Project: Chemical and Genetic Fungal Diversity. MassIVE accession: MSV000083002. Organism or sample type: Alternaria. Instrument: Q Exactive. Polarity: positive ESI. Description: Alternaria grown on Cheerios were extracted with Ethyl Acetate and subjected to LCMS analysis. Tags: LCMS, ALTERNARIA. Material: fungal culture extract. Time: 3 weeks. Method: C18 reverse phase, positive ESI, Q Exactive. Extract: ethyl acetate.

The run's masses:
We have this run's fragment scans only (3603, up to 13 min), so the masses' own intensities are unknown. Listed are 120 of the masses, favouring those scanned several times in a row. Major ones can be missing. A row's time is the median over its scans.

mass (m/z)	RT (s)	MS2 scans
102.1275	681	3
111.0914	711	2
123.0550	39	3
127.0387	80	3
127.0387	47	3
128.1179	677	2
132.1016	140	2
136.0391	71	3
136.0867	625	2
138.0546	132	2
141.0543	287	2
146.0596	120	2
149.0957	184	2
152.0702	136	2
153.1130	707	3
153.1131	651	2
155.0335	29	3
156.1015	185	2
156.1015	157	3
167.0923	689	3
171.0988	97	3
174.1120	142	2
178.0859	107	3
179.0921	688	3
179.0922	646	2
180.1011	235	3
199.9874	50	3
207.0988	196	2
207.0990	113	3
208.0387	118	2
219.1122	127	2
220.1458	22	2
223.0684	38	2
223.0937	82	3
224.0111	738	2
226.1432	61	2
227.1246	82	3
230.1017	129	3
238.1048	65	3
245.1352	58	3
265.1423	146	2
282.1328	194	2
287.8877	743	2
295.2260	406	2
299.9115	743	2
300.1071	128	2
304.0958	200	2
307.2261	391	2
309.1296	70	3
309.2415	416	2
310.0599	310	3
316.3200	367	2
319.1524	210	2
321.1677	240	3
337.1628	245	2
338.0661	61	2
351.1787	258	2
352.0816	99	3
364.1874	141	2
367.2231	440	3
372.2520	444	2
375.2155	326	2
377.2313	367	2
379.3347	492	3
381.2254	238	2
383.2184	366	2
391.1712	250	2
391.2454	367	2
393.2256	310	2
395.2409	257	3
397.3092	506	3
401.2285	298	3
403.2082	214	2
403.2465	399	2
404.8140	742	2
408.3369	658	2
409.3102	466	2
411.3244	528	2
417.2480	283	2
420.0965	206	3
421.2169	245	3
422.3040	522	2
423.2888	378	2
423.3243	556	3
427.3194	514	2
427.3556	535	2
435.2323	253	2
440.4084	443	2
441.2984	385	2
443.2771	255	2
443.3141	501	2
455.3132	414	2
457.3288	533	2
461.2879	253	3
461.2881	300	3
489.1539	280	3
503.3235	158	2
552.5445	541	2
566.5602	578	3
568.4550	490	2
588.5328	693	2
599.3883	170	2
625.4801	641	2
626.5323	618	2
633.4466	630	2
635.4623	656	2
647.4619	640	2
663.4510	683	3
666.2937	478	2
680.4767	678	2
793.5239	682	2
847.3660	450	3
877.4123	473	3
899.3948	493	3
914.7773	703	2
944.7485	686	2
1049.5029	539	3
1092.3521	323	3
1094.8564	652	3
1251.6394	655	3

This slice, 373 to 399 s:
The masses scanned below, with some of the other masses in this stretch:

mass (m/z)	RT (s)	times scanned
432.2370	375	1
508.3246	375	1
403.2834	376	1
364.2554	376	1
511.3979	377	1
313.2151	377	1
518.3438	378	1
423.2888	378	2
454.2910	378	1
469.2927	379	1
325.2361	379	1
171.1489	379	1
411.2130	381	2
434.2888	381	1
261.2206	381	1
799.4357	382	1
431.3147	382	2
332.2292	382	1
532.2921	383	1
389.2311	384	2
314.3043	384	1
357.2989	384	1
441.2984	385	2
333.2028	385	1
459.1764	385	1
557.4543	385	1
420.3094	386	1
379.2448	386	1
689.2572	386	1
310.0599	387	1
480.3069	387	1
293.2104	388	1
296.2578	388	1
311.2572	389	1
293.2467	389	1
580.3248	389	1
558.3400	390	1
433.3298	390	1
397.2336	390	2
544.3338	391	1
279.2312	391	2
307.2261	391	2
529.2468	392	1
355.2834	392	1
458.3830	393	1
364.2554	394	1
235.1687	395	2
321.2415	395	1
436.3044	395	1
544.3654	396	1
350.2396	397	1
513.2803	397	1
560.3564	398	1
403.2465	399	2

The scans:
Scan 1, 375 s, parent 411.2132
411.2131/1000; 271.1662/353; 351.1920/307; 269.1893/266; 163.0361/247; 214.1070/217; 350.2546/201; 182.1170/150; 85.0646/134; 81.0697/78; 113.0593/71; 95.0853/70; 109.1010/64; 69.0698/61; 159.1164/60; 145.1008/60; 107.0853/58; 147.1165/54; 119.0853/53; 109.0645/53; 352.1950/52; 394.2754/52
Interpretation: Ion C23H32NaO5+, likely [M+Na]+ of C23H32O5; structure open.
Annotated peaks: m/z 69.0698 C5H9+ | m/z 81.0697 C6H9+ | m/z 85.0646 C5H9O+ | m/z 95.0853 C7H11+ | m/z 107.0853 C8H11+ | m/z 109.0645 C7H9O+ | m/z 109.1010 C8H13+ | m/z 113.0593 C6H9O2+ | m/z 119.0853 C9H11+ | m/z 145.1008 C11H13+ | m/z 147.1165 C11H15+ | m/z 159.1164 C12H15+ | m/z 163.0361 C7H8NaO3+ | m/z 269.1893 C19H25O+ (loss of C4H7NaO4) | m/z 271.1662 C16H24NaO2+ (loss of C7H8O3) | m/z 351.1920 C21H28NaO3+ (loss of C2H4O2) | m/z 411.2131 C23H32NaO5+ (precursor)

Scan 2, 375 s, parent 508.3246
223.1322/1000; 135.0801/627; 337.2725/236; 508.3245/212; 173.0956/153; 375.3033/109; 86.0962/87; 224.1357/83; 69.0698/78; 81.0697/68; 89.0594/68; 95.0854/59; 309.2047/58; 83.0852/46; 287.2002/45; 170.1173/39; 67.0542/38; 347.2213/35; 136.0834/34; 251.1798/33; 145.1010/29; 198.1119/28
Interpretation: Ion C28H46NO7+, likely [M+NH4]+ of C28H42O7; structure open. Likely class: Benzene and substituted derivatives.
Annotated peaks: m/z 69.0698 C5H9+ | m/z 81.0697 C6H9+ | m/z 83.0852 C6H11+ | m/z 95.0854 C7H11+ | m/z 135.0801 C9H11O+ | m/z 173.0956 C12H13O+ | m/z 223.1322 C13H19O3+ | m/z 287.2002 C19H27O2+ | m/z 309.2047 C18H29O4+ (loss of C10H17NO3) | m/z 337.2725 C21H37O3+ (loss of C7H9NO4) | m/z 508.3245 C28H46NO7+ (precursor)
Chance of each structure for C28H42O7 [M+NH4]+: CCCCOCCOCC(O)COc1ccc(C(C)(C)c2ccc(OCC(O)COC)cc2)cc1 49% | other 51%

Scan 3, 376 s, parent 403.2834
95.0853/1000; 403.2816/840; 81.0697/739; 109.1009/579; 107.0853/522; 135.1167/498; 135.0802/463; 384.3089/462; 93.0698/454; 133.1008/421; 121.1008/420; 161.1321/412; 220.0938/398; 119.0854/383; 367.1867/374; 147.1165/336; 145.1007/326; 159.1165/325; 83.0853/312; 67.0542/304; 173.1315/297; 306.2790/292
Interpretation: Ion formula C25H39O4+; adduct and structure open.
Annotated peaks: m/z 67.0542 C5H7+ | m/z 81.0697 C6H9+ | m/z 83.0853 C6H11+ | m/z 93.0698 C7H9+ | m/z 95.0853 C7H11+ | m/z 107.0853 C8H11+ | m/z 109.1009 C8H13+ | m/z 119.0854 C9H11+ | m/z 133.1008 C10H13+ | m/z 135.0802 C9H11O+ | m/z 135.1167 C10H15+ | m/z 145.1007 C11H13+ | m/z 147.1165 C11H15+ | m/z 159.1165 C12H15+ | m/z 161.1321 C12H17+ | m/z 173.1315 C13H17+ | m/z 403.2816 C25H39O4+ (precursor)

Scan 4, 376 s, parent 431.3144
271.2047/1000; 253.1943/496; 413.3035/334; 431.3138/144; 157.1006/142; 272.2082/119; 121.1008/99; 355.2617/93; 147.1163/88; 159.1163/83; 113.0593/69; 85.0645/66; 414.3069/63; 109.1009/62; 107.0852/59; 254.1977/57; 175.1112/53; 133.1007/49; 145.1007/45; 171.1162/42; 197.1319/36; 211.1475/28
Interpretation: Ion formula C27H43O4+; adduct and structure open. Likely class: Steroids and steroid derivatives.
Annotated peaks: m/z 85.0645 C5H9O+ | m/z 107.0852 C8H11+ | m/z 109.1009 C8H13+ | m/z 113.0593 C6H9O2+ | m/z 133.1007 C10H13+ | m/z 145.1007 C11H13+ | m/z 147.1163 C11H15+ | m/z 157.1006 C12H13+ | m/z 159.1163 C12H15+ | m/z 171.1162 C13H15+ | m/z 175.1112 C12H15O+ | m/z 253.1943 C19H25+ (loss of C8H18O4) | m/z 271.2047 C19H27O+ (loss of C8H16O3) | m/z 355.2617 C24H35O2+ (loss of C3H8O2) | m/z 413.3035 C27H41O3+ (loss of H2O) | m/z 431.3138 C27H43O4+ (precursor)

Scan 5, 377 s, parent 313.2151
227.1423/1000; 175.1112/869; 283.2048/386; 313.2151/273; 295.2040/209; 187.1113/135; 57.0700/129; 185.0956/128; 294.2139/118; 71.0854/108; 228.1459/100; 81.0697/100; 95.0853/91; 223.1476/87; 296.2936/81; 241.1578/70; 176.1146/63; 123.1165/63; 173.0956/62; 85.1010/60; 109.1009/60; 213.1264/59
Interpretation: Ion formula C21H29O2+; adduct and structure open.
Annotated peaks: m/z 57.0700 C4H9+ | m/z 71.0854 C5H11+ | m/z 81.0697 C6H9+ | m/z 85.1010 C6H13+ | m/z 95.0853 C7H11+ | m/z 109.1009 C8H13+ | m/z 123.1165 C9H15+ (loss of C12H14O2) | m/z 173.0956 C12H13O+ (loss of C9H16O) | m/z 175.1112 C12H15O+ (loss of C9H14O) | m/z 185.0956 C13H13O+ (loss of C8H16O) | m/z 187.1113 C13H15O+ (loss of C8H14O) | m/z 213.1264 C15H17O+ (loss of C6H12O) | m/z 223.1476 C17H19+ (loss of C4H10O2) | m/z 227.1423 C16H19O+ (loss of C5H10O) | m/z 241.1578 C17H21O+ (loss of C4H8O) | m/z 283.2048 C20H27O+ (loss of CH2O) | m/z 295.2040 C21H27O+ (loss of H2O) | m/z 313.2151 C21H29O2+ (precursor)

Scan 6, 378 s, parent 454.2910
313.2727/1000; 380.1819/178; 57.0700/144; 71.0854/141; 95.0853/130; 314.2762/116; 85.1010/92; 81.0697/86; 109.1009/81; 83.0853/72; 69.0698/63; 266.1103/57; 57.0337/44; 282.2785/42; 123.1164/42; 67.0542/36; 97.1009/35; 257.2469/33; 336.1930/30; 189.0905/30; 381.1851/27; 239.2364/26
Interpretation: Lipid: LPE 16:0 (C21H44NO7P, [M+H]+). Branching and the place of the chain on the backbone are not determined.
Annotated peaks: m/z 57.0337 C3H5O+ | m/z 57.0700 C4H9+ | m/z 69.0698 C5H9+ | m/z 71.0854 C5H11+ | m/z 81.0697 C6H9+ | m/z 83.0853 C6H11+ | m/z 85.1010 C6H13+ | m/z 95.0853 C7H11+ | m/z 109.1009 C8H13+ | m/z 123.1164 C9H15+ | m/z 282.2785 C18H36NO+ (loss of C3H9O6P) | m/z 313.2727 C19H37O3+ (loss of C2H8NO4P)

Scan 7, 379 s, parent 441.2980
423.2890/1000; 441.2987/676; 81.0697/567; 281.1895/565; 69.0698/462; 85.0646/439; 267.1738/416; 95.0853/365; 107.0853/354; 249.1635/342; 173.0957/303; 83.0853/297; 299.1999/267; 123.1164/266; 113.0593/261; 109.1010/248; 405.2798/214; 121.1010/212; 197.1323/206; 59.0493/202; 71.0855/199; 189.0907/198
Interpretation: Ion formula C28H41O4+; adduct and structure open.
Annotated peaks: m/z 59.0493 C3H7O+ | m/z 69.0698 C5H9+ | m/z 71.0855 C5H11+ | m/z 81.0697 C6H9+ | m/z 83.0853 C6H11+ | m/z 85.0646 C5H9O+ | m/z 95.0853 C7H11+ | m/z 107.0853 C8H11+ | m/z 109.1010 C8H13+ | m/z 113.0593 C6H9O2+ | m/z 123.1164 C9H15+ | m/z 173.0957 C12H13O+ | m/z 189.0907 C12H13O2+ | m/z 197.1323 C15H17+ | m/z 249.1635 C19H21+ (loss of C9H20O4) | m/z 267.1738 C19H23O+ (loss of C9H18O3) | m/z 281.1895 C20H25O+ (loss of C8H16O3) | m/z 299.1999 C20H27O2+ (loss of C8H14O2) | m/z 423.2890 C28H39O3+ (loss of H2O) | m/z 441.2987 C28H41O4+ (precursor)

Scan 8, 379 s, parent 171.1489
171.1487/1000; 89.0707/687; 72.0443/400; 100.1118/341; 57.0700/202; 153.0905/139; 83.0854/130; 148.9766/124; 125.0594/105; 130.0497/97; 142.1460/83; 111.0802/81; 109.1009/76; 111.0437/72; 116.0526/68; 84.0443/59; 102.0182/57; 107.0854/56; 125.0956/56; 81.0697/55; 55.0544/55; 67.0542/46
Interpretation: Ion C9H19N2O+, likely [M+H]+ of C9H18N2O; structure open.
Annotated peaks: m/z 55.0544 C4H7+ (loss of C5H12N2O) | m/z 57.0700 C4H9+ (loss of C5H10N2O) | m/z 67.0542 C5H7+ (loss of C4H12N2O) | m/z 72.0443 C3H6NO+ (loss of C6H13N) | m/z 81.0697 C6H9+ (loss of C3H10N2O) | m/z 83.0854 C6H11+ (loss of C3H8N2O) | m/z 84.0443 C4H6NO+ (loss of C5H13N) | m/z 89.0707 C3H9N2O+ (loss of C6H10) | m/z 100.1118 C6H14N+ (loss of C3H5NO) | m/z 107.0854 C8H11+ | m/z 109.1009 C8H13+ (loss of CH6N2O) | m/z 111.0802 C7H11O+ (loss of C2H8N2) | m/z 125.0956 C8H13O+ (loss of CH6N2) | m/z 171.1487 C9H19N2O+ (precursor)

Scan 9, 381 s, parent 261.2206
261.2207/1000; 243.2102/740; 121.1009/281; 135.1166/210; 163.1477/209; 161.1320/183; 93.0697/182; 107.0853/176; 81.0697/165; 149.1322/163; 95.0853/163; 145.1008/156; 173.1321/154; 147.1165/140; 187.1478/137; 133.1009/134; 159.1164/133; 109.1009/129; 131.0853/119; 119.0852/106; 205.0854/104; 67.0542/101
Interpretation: Ion formula C18H29O+; adduct and structure open.
Annotated peaks: m/z 67.0542 C5H7+ (loss of C13H22O) | m/z 81.0697 C6H9+ (loss of C12H20O) | m/z 93.0697 C7H9+ (loss of C11H20O) | m/z 95.0853 C7H11+ (loss of C11H18O) | m/z 107.0853 C8H11+ (loss of C10H18O) | m/z 109.1009 C8H13+ (loss of C10H16O) | m/z 119.0852 C9H11+ (loss of C9H18O) | m/z 131.0853 C10H11+ (loss of C8H18O) | m/z 133.1009 C10H13+ (loss of C8H16O) | m/z 135.1166 C10H15+ (loss of C8H14O) | m/z 145.1008 C11H13+ (loss of C7H16O) | m/z 147.1165 C11H15+ (loss of C7H14O) | m/z 149.1322 C11H17+ (loss of C7H12O) | m/z 159.1164 C12H15+ (loss of C6H14O) | m/z 161.1320 C12H17+ (loss of C6H12O) | m/z 163.1477 C12H19+ (loss of C6H10O) | m/z 173.1321 C13H17+ (loss of C5H12O) | m/z 187.1478 C14H19+ (loss of C4H10O) | m/z 243.2102 C18H27+ (loss of H2O) | m/z 261.2207 C18H29O+ (precursor)

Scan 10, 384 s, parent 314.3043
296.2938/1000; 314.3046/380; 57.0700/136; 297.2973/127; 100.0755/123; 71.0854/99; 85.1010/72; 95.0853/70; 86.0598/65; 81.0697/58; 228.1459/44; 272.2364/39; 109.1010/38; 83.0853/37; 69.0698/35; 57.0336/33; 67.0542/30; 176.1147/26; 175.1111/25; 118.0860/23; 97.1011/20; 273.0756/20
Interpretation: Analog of SPB 18:0;O; mass difference +27.9949, +CO. Ion C19H40NO2+, neutral C19H39NO2. The link is tentative.
Annotated peaks: m/z 57.0700 C4H9+ | m/z 69.0698 C5H9+ | m/z 71.0854 C5H11+ | m/z 83.0853 C6H11+ | m/z 85.1010 C6H13+ | m/z 86.0598 C4H8NO+ | m/z 97.1011 C7H13+ | m/z 296.2938 C19H38NO+ (loss of H2O) | m/z 314.3046 C19H40NO2+ (precursor)

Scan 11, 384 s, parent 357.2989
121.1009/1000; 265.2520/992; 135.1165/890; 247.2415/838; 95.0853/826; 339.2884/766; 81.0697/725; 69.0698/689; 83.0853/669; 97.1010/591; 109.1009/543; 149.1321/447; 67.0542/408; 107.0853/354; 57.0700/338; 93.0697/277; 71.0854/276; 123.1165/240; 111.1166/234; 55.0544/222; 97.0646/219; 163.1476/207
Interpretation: Lipid MG 18:1 (C21H40O4, [M+H]+), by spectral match. Class: monoacylglycerol.
Annotated peaks: m/z 55.0544 C4H7+ | m/z 57.0700 C4H9+ | m/z 67.0542 C5H7+ | m/z 69.0698 C5H9+ | m/z 71.0854 C5H11+ | m/z 81.0697 C6H9+ | m/z 83.0853 C6H11+ | m/z 93.0697 C7H9+ | m/z 95.0853 C7H11+ | m/z 97.0646 C6H9O+ | m/z 97.1010 C7H13+ | m/z 107.0853 C8H11+ | m/z 109.1009 C8H13+ | m/z 111.1166 C8H15+ | m/z 123.1165 C9H15+ | m/z 135.1165 C10H15+ | m/z 149.1321 C11H17+ | m/z 163.1476 C12H19+ | m/z 247.2415 C18H31+ | m/z 265.2520 C18H33O+ (loss of C3H8O3) | m/z 339.2884 C21H39O3+ (loss of H2O)

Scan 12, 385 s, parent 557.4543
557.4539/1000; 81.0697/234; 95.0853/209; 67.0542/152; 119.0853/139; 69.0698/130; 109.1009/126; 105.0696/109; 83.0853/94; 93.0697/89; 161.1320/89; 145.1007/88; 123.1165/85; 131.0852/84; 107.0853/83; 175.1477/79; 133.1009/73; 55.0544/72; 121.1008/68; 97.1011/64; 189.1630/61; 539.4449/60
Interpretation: Ion formula C36H61O4+; adduct and structure open. Likely class: Fatty Acyls.
Annotated peaks: m/z 55.0544 C4H7+ | m/z 67.0542 C5H7+ | m/z 69.0698 C5H9+ | m/z 81.0697 C6H9+ | m/z 83.0853 C6H11+ | m/z 93.0697 C7H9+ | m/z 95.0853 C7H11+ | m/z 97.1011 C7H13+ | m/z 105.0696 C8H9+ | m/z 107.0853 C8H11+ | m/z 109.1009 C8H13+ | m/z 119.0853 C9H11+ | m/z 123.1165 C9H15+ | m/z 131.0852 C10H11+ | m/z 133.1009 C10H13+ | m/z 145.1007 C11H13+ | m/z 161.1320 C12H17+ | m/z 175.1477 C13H19+ | m/z 189.1630 C14H21+ | m/z 539.4449 C36H59O3+ (loss of H2O) | m/z 557.4539 C36H61O4+ (precursor)

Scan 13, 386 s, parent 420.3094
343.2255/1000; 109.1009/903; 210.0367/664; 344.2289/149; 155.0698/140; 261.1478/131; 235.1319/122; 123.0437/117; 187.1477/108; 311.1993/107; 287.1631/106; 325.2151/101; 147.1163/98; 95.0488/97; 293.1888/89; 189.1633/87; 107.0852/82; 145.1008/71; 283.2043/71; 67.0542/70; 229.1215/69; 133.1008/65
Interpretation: Ion C25H42NO4+, likely [M+NH4]+ of C25H38O4; structure open.
Annotated peaks: m/z 67.0542 C5H7+ | m/z 95.0488 C6H7O+ | m/z 107.0852 C8H11+ | m/z 109.1009 C8H13+ | m/z 123.0437 C7H7O2+ | m/z 133.1008 C10H13+ | m/z 145.1008 C11H13+ | m/z 147.1163 C11H15+ | m/z 155.0698 C8H11O3+ | m/z 187.1477 C14H19+ | m/z 189.1633 C14H21+ | m/z 229.1215 C15H17O2+ | m/z 235.1319 C14H19O3+ (loss of C11H23NO) | m/z 261.1478 C16H21O3+ (loss of C9H21NO) | m/z 325.2151 C22H29O2+ | m/z 343.2255 C22H31O3+

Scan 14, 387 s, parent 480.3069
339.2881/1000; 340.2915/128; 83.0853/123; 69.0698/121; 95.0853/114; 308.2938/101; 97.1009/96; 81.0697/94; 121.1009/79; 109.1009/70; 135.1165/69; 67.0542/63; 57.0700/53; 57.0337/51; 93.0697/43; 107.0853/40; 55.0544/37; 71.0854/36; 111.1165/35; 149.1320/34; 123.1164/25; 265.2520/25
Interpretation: LPE 18:1, C23H46NO7P, [M+H]+; lysophosphatidylethanolamine by its class-specific fragments.
Annotated peaks: m/z 57.0337 C3H5O+ | m/z 57.0700 C4H9+ | m/z 67.0542 C5H7+ | m/z 69.0698 C5H9+ | m/z 81.0697 C6H9+ | m/z 83.0853 C6H11+ | m/z 93.0697 C7H9+ | m/z 95.0853 C7H11+ | m/z 97.1009 C7H13+ | m/z 109.1009 C8H13+ | m/z 135.1165 C10H15+ | m/z 308.2938 C20H38NO+ (loss of C3H9O6P) | m/z 339.2881 C21H39O3+ (loss of C2H8NO4P)

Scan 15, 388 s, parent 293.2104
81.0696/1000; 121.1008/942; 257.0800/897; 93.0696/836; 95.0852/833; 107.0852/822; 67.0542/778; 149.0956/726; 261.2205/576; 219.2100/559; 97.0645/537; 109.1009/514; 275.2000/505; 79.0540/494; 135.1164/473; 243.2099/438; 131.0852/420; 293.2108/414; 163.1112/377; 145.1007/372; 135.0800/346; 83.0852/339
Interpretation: Ion formula C18H29O3+; adduct and structure open.
Annotated peaks: m/z 67.0542 C5H7+ | m/z 79.0540 C6H7+ | m/z 81.0696 C6H9+ | m/z 83.0852 C6H11+ | m/z 93.0696 C7H9+ | m/z 95.0852 C7H11+ (loss of C11H18O3) | m/z 97.0645 C6H9O+ (loss of C12H20O2) | m/z 107.0852 C8H11+ (loss of C10H18O3) | m/z 109.1009 C8H13+ (loss of C10H16O3) | m/z 131.0852 C10H11+ (loss of C8H18O3) | m/z 135.0800 C9H11O+ (loss of C9H18O2) | m/z 135.1164 C10H15+ (loss of C8H14O3) | m/z 145.1007 C11H13+ (loss of C7H16O3) | m/z 149.0956 C10H13O+ (loss of C8H16O2) | m/z 163.1112 C11H15O+ (loss of C7H14O2) | m/z 219.2100 C16H27+ (loss of C2H2O3) | m/z 275.2000 C18H27O2+ (loss of H2O) | m/z 293.2108 C18H29O3+ (precursor)

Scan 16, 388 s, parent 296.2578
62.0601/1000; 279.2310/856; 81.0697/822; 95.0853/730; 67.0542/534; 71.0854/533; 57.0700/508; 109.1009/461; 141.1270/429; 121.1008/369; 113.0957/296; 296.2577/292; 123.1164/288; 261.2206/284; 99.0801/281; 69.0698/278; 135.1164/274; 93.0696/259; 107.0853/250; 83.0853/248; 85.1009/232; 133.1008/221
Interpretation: Level 3: NAE 16:2 | C18H33NO2 | [M+H]+.
Annotated peaks: m/z 57.0700 C4H9+ | m/z 62.0601 C2H8NO+ | m/z 67.0542 C5H7+ | m/z 69.0698 C5H9+ | m/z 71.0854 C5H11+ | m/z 81.0697 C6H9+ | m/z 83.0853 C6H11+ | m/z 85.1009 C6H13+ | m/z 93.0696 C7H9+ | m/z 95.0853 C7H11+ | m/z 99.0801 C6H11O+ (loss of C12H23NO) | m/z 107.0853 C8H11+ (loss of C10H23NO2) | m/z 109.1009 C8H13+ (loss of C10H21NO2) | m/z 113.0957 C7H13O+ (loss of C11H21NO) | m/z 123.1164 C9H15+ (loss of C9H19NO2) | m/z 133.1008 C10H13+ | m/z 135.1164 C10H15+ (loss of C8H19NO2) | m/z 141.1270 C9H17O+ (loss of C9H17NO) | m/z 261.2206 C18H29O+ (loss of H2O + NH3) | m/z 279.2310 C18H31O2+ (loss of NH3) | m/z 296.2577 C18H34NO2+ (precursor)

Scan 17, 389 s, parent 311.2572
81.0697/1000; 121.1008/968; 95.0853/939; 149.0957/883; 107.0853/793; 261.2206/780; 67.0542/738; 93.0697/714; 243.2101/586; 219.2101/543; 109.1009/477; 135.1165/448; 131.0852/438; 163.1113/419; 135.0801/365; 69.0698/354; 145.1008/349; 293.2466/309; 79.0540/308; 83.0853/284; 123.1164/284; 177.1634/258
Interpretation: Ion formula C19H35O3+; adduct and structure open.
Annotated peaks: m/z 67.0542 C5H7+ | m/z 69.0698 C5H9+ | m/z 79.0540 C6H7+ | m/z 81.0697 C6H9+ | m/z 83.0853 C6H11+ | m/z 93.0697 C7H9+ | m/z 95.0853 C7H11+ | m/z 107.0853 C8H11+ | m/z 109.1009 C8H13+ | m/z 123.1164 C9H15+ (loss of C10H20O3) | m/z 131.0852 C10H11+ | m/z 135.0801 C9H11O+ | m/z 135.1165 C10H15+ (loss of C9H20O3) | m/z 145.1008 C11H13+ | m/z 149.0957 C10H13O+ | m/z 163.1113 C11H15O+ | m/z 177.1634 C13H21+ (loss of C6H14O3) | m/z 219.2101 C16H27+ (loss of C3H8O3) | m/z 243.2101 C18H27+ | m/z 261.2206 C18H29O+ | m/z 293.2466 C19H33O2+ (loss of H2O)

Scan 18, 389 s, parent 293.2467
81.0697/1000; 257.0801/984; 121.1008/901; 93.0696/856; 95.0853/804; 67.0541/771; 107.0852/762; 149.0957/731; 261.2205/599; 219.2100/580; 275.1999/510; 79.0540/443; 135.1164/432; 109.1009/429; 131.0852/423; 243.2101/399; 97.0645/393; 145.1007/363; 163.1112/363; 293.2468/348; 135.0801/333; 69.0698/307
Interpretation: Ion formula C19H33O2+; adduct and structure open.
Annotated peaks: m/z 67.0541 C5H7+ | m/z 69.0698 C5H9+ | m/z 79.0540 C6H7+ | m/z 81.0697 C6H9+ | m/z 93.0696 C7H9+ | m/z 95.0853 C7H11+ (loss of C12H22O2) | m/z 97.0645 C6H9O+ (loss of C13H24O) | m/z 107.0852 C8H11+ (loss of C11H22O2) | m/z 109.1009 C8H13+ (loss of C11H20O2) | m/z 131.0852 C10H11+ | m/z 135.0801 C9H11O+ (loss of C10H22O) | m/z 135.1164 C10H15+ (loss of C9H18O2) | m/z 145.1007 C11H13+ | m/z 149.0957 C10H13O+ (loss of C9H20O) | m/z 163.1112 C11H15O+ (loss of C8H18O) | m/z 219.2100 C16H27+ (loss of C3H6O2) | m/z 243.2101 C18H27+ | m/z 261.2205 C18H29O+ (loss of CH4O) | m/z 293.2468 C19H33O2+ (precursor)

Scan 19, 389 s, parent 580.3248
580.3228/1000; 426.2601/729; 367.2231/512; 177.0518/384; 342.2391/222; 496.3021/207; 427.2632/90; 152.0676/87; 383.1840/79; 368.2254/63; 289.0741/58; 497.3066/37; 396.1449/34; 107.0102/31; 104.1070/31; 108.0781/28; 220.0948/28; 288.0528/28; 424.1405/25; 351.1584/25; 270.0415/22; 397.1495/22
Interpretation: Candidate ion formulas, none certain: C29H51NNaO7S+ 0.18. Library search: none.

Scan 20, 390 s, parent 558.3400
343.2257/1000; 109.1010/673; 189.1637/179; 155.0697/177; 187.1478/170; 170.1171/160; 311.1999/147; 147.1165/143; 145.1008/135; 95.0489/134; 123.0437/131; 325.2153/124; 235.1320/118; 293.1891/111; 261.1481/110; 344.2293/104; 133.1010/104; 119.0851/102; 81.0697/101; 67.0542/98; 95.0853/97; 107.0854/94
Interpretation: Tentative composition C32H48NO7+. This scan alone may not settle the call.
Annotated peaks: m/z 67.0542 C5H7+ | m/z 81.0697 C6H9+ | m/z 95.0489 C6H7O+ | m/z 95.0853 C7H11+ | m/z 107.0854 C8H11+ | m/z 109.1010 C8H13+ | m/z 119.0851 C9H11+ | m/z 123.0437 C7H7O2+ | m/z 133.1010 C10H13+ | m/z 145.1008 C11H13+ | m/z 147.1165 C11H15+ | m/z 155.0697 C8H11O3+ | m/z 170.1171 C9H16NO2+ | m/z 187.1478 C14H19+ | m/z 189.1637 C14H21+ | m/z 235.1320 C14H19O3+ | m/z 261.1481 C16H21O3+ | m/z 293.1891 C21H25O+ | m/z 311.1999 C21H27O2+ | m/z 325.2153 C22H29O2+ | m/z 343.2257 C22H31O3+

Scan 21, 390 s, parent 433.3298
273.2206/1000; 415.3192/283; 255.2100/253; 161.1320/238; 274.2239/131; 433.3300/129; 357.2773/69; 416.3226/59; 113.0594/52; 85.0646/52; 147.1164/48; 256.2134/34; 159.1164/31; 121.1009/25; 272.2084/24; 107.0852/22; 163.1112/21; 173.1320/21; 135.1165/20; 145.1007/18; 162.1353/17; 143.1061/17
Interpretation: Ion C27H45O4+, likely [M+H]+ of C27H44O4; structure open.
Annotated peaks: m/z 85.0646 C5H9O+ | m/z 113.0594 C6H9O2+ | m/z 147.1164 C11H15+ | m/z 161.1320 C12H17+ | m/z 255.2100 C19H27+ (loss of C8H18O4) | m/z 273.2206 C19H29O+ (loss of C8H16O3) | m/z 357.2773 C24H37O2+ (loss of C3H8O2) | m/z 415.3192 C27H43O3+ (loss of H2O) | m/z 433.3300 C27H45O4+ (precursor)

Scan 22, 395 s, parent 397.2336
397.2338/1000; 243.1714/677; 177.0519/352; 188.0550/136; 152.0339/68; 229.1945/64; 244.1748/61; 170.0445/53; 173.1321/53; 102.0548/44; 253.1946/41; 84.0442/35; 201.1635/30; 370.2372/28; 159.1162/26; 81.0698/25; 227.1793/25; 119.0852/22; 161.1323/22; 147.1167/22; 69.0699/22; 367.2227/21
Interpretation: Ion C23H34NaO4+, likely [M+Na]+ of C23H34O4; structure open. Likely class: Prenol lipids.
Annotated peaks: m/z 173.1321 C13H17+ | m/z 177.0519 C8H10NaO3+ | m/z 201.1635 C15H21+ (loss of C8H13NaO4) | m/z 229.1945 C17H25+ (loss of C6H9NaO4) | m/z 243.1714 C15H24NaO+ (loss of C8H10O3) | m/z 253.1946 C19H25+ (loss of C4H9NaO4) | m/z 397.2338 C23H34NaO4+ (precursor)

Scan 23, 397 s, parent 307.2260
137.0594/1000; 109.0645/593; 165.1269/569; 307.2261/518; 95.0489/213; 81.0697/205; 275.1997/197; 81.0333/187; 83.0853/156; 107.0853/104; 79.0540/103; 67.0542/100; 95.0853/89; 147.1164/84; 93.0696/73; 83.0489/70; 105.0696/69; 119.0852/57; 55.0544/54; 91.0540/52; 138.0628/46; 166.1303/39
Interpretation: Ion formula C19H31O3+; adduct and structure open.
Annotated peaks: m/z 55.0544 C4H7+ | m/z 67.0542 C5H7+ | m/z 79.0540 C6H7+ | m/z 81.0333 C5H5O+ | m/z 81.0697 C6H9+ | m/z 83.0489 C5H7O+ | m/z 83.0853 C6H11+ | m/z 91.0540 C7H7+ | m/z 93.0696 C7H9+ | m/z 95.0489 C6H7O+ | m/z 95.0853 C7H11+ | m/z 105.0696 C8H9+ | m/z 107.0853 C8H11+ | m/z 109.0645 C7H9O+ (loss of C12H22O2) | m/z 119.0852 C9H11+ (loss of C10H20O3) | m/z 137.0594 C8H9O2+ (loss of C11H22O) | m/z 147.1164 C11H15+ (loss of C8H16O3) | m/z 165.1269 C11H17O+ (loss of C8H14O2) | m/z 275.1997 C18H27O2+ (loss of CH4O) | m/z 307.2261 C19H31O3+ (precursor)

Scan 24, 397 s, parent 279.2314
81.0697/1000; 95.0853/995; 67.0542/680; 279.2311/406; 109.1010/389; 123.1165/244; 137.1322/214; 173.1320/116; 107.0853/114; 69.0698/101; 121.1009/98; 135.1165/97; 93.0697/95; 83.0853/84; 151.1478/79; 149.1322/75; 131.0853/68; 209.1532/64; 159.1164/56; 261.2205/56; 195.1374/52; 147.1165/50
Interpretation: Ion formula C18H31O2+; adduct and structure open. Likely class: Fatty Acyls.
Annotated peaks: m/z 67.0542 C5H7+ | m/z 69.0698 C5H9+ | m/z 81.0697 C6H9+ (loss of C12H22O2) | m/z 83.0853 C6H11+ (loss of C12H20O2) | m/z 93.0697 C7H9+ (loss of C11H22O2) | m/z 95.0853 C7H11+ (loss of C11H20O2) | m/z 107.0853 C8H11+ (loss of C10H20O2) | m/z 109.1010 C8H13+ (loss of C10H18O2) | m/z 123.1165 C9H15+ (loss of C9H16O2) | m/z 131.0853 C10H11+ | m/z 135.1165 C10H15+ (loss of C8H16O2) | m/z 137.1322 C10H17+ (loss of C8H14O2) | m/z 147.1165 C11H15+ (loss of C7H16O2) | m/z 149.1322 C11H17+ (loss of C7H14O2) | m/z 151.1478 C11H19+ (loss of C7H12O2) | m/z 195.1374 C12H19O2+ (loss of C6H12) | m/z 209.1532 C13H21O2+ (loss of C5H10) | m/z 261.2205 C18H29O+ (loss of H2O) | m/z 279.2311 C18H31O2+ (precursor)

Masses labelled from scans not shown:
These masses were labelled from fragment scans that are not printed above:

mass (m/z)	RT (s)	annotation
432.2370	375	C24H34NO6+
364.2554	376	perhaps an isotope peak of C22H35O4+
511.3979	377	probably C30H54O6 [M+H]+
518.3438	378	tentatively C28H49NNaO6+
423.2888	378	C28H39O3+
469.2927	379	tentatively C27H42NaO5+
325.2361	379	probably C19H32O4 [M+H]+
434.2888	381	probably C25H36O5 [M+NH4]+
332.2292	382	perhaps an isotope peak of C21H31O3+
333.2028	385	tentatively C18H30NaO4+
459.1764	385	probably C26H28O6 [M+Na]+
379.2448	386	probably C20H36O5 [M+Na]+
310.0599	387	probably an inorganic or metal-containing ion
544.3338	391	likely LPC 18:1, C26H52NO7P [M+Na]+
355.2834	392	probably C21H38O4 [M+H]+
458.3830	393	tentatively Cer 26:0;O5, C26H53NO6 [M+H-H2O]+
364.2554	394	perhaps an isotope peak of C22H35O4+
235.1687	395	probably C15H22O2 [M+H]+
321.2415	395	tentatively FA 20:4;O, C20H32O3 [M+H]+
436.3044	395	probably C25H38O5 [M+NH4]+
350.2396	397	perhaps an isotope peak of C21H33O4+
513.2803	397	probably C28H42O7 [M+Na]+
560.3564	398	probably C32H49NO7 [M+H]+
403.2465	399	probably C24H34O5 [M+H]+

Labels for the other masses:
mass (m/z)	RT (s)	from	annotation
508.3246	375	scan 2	probably C28H42O7 [M+NH4]+
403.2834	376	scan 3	C25H39O4+
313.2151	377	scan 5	C21H29O2+
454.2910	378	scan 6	LPE 16:0, C21H44NO7P [M+H]+
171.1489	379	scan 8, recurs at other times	probably C9H18N2O [M+H]+ (perhaps background, or a peak's tail)
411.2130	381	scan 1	probably C23H32O5 [M+Na]+
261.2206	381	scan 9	C18H29O+
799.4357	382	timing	probably [2M+Na]+ of the molecule that gives 411.2130 (C23H32O5)
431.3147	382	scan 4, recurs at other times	C27H43O4+ (perhaps background, or a peak's tail)
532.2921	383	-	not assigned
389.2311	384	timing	probably [M+H]+ of the molecule that gives 411.2130 (C23H32O5)
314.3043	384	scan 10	C19H40NO2+
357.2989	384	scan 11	putatively MG 18:1, C21H40O4 [M+H]+
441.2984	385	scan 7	C28H41O4+
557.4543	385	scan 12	C36H61O4+
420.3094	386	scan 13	probably C25H38O4 [M+NH4]+
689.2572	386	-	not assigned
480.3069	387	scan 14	LPE 18:1, C23H46NO7P [M+H]+
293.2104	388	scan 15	C18H29O3+
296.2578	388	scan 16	NAE 16:2, C18H33NO2 [M+H]+
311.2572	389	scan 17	C19H35O3+
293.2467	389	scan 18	C19H33O2+
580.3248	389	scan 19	not assigned
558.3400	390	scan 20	tentatively C32H48NO7+
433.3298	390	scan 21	probably C27H44O4 [M+H]+
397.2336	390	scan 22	probably C23H34O4 [M+Na]+
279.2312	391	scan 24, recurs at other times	C18H31O2+ (perhaps background, or a peak's tail)
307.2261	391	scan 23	C19H31O3+
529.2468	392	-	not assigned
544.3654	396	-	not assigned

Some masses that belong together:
- At 381 s, 3 masses probably come from one molecule, C23H32O5: 411.2130 [M+Na]+, 389.2311 [M+H]+ and 799.4357 [2M+Na]+.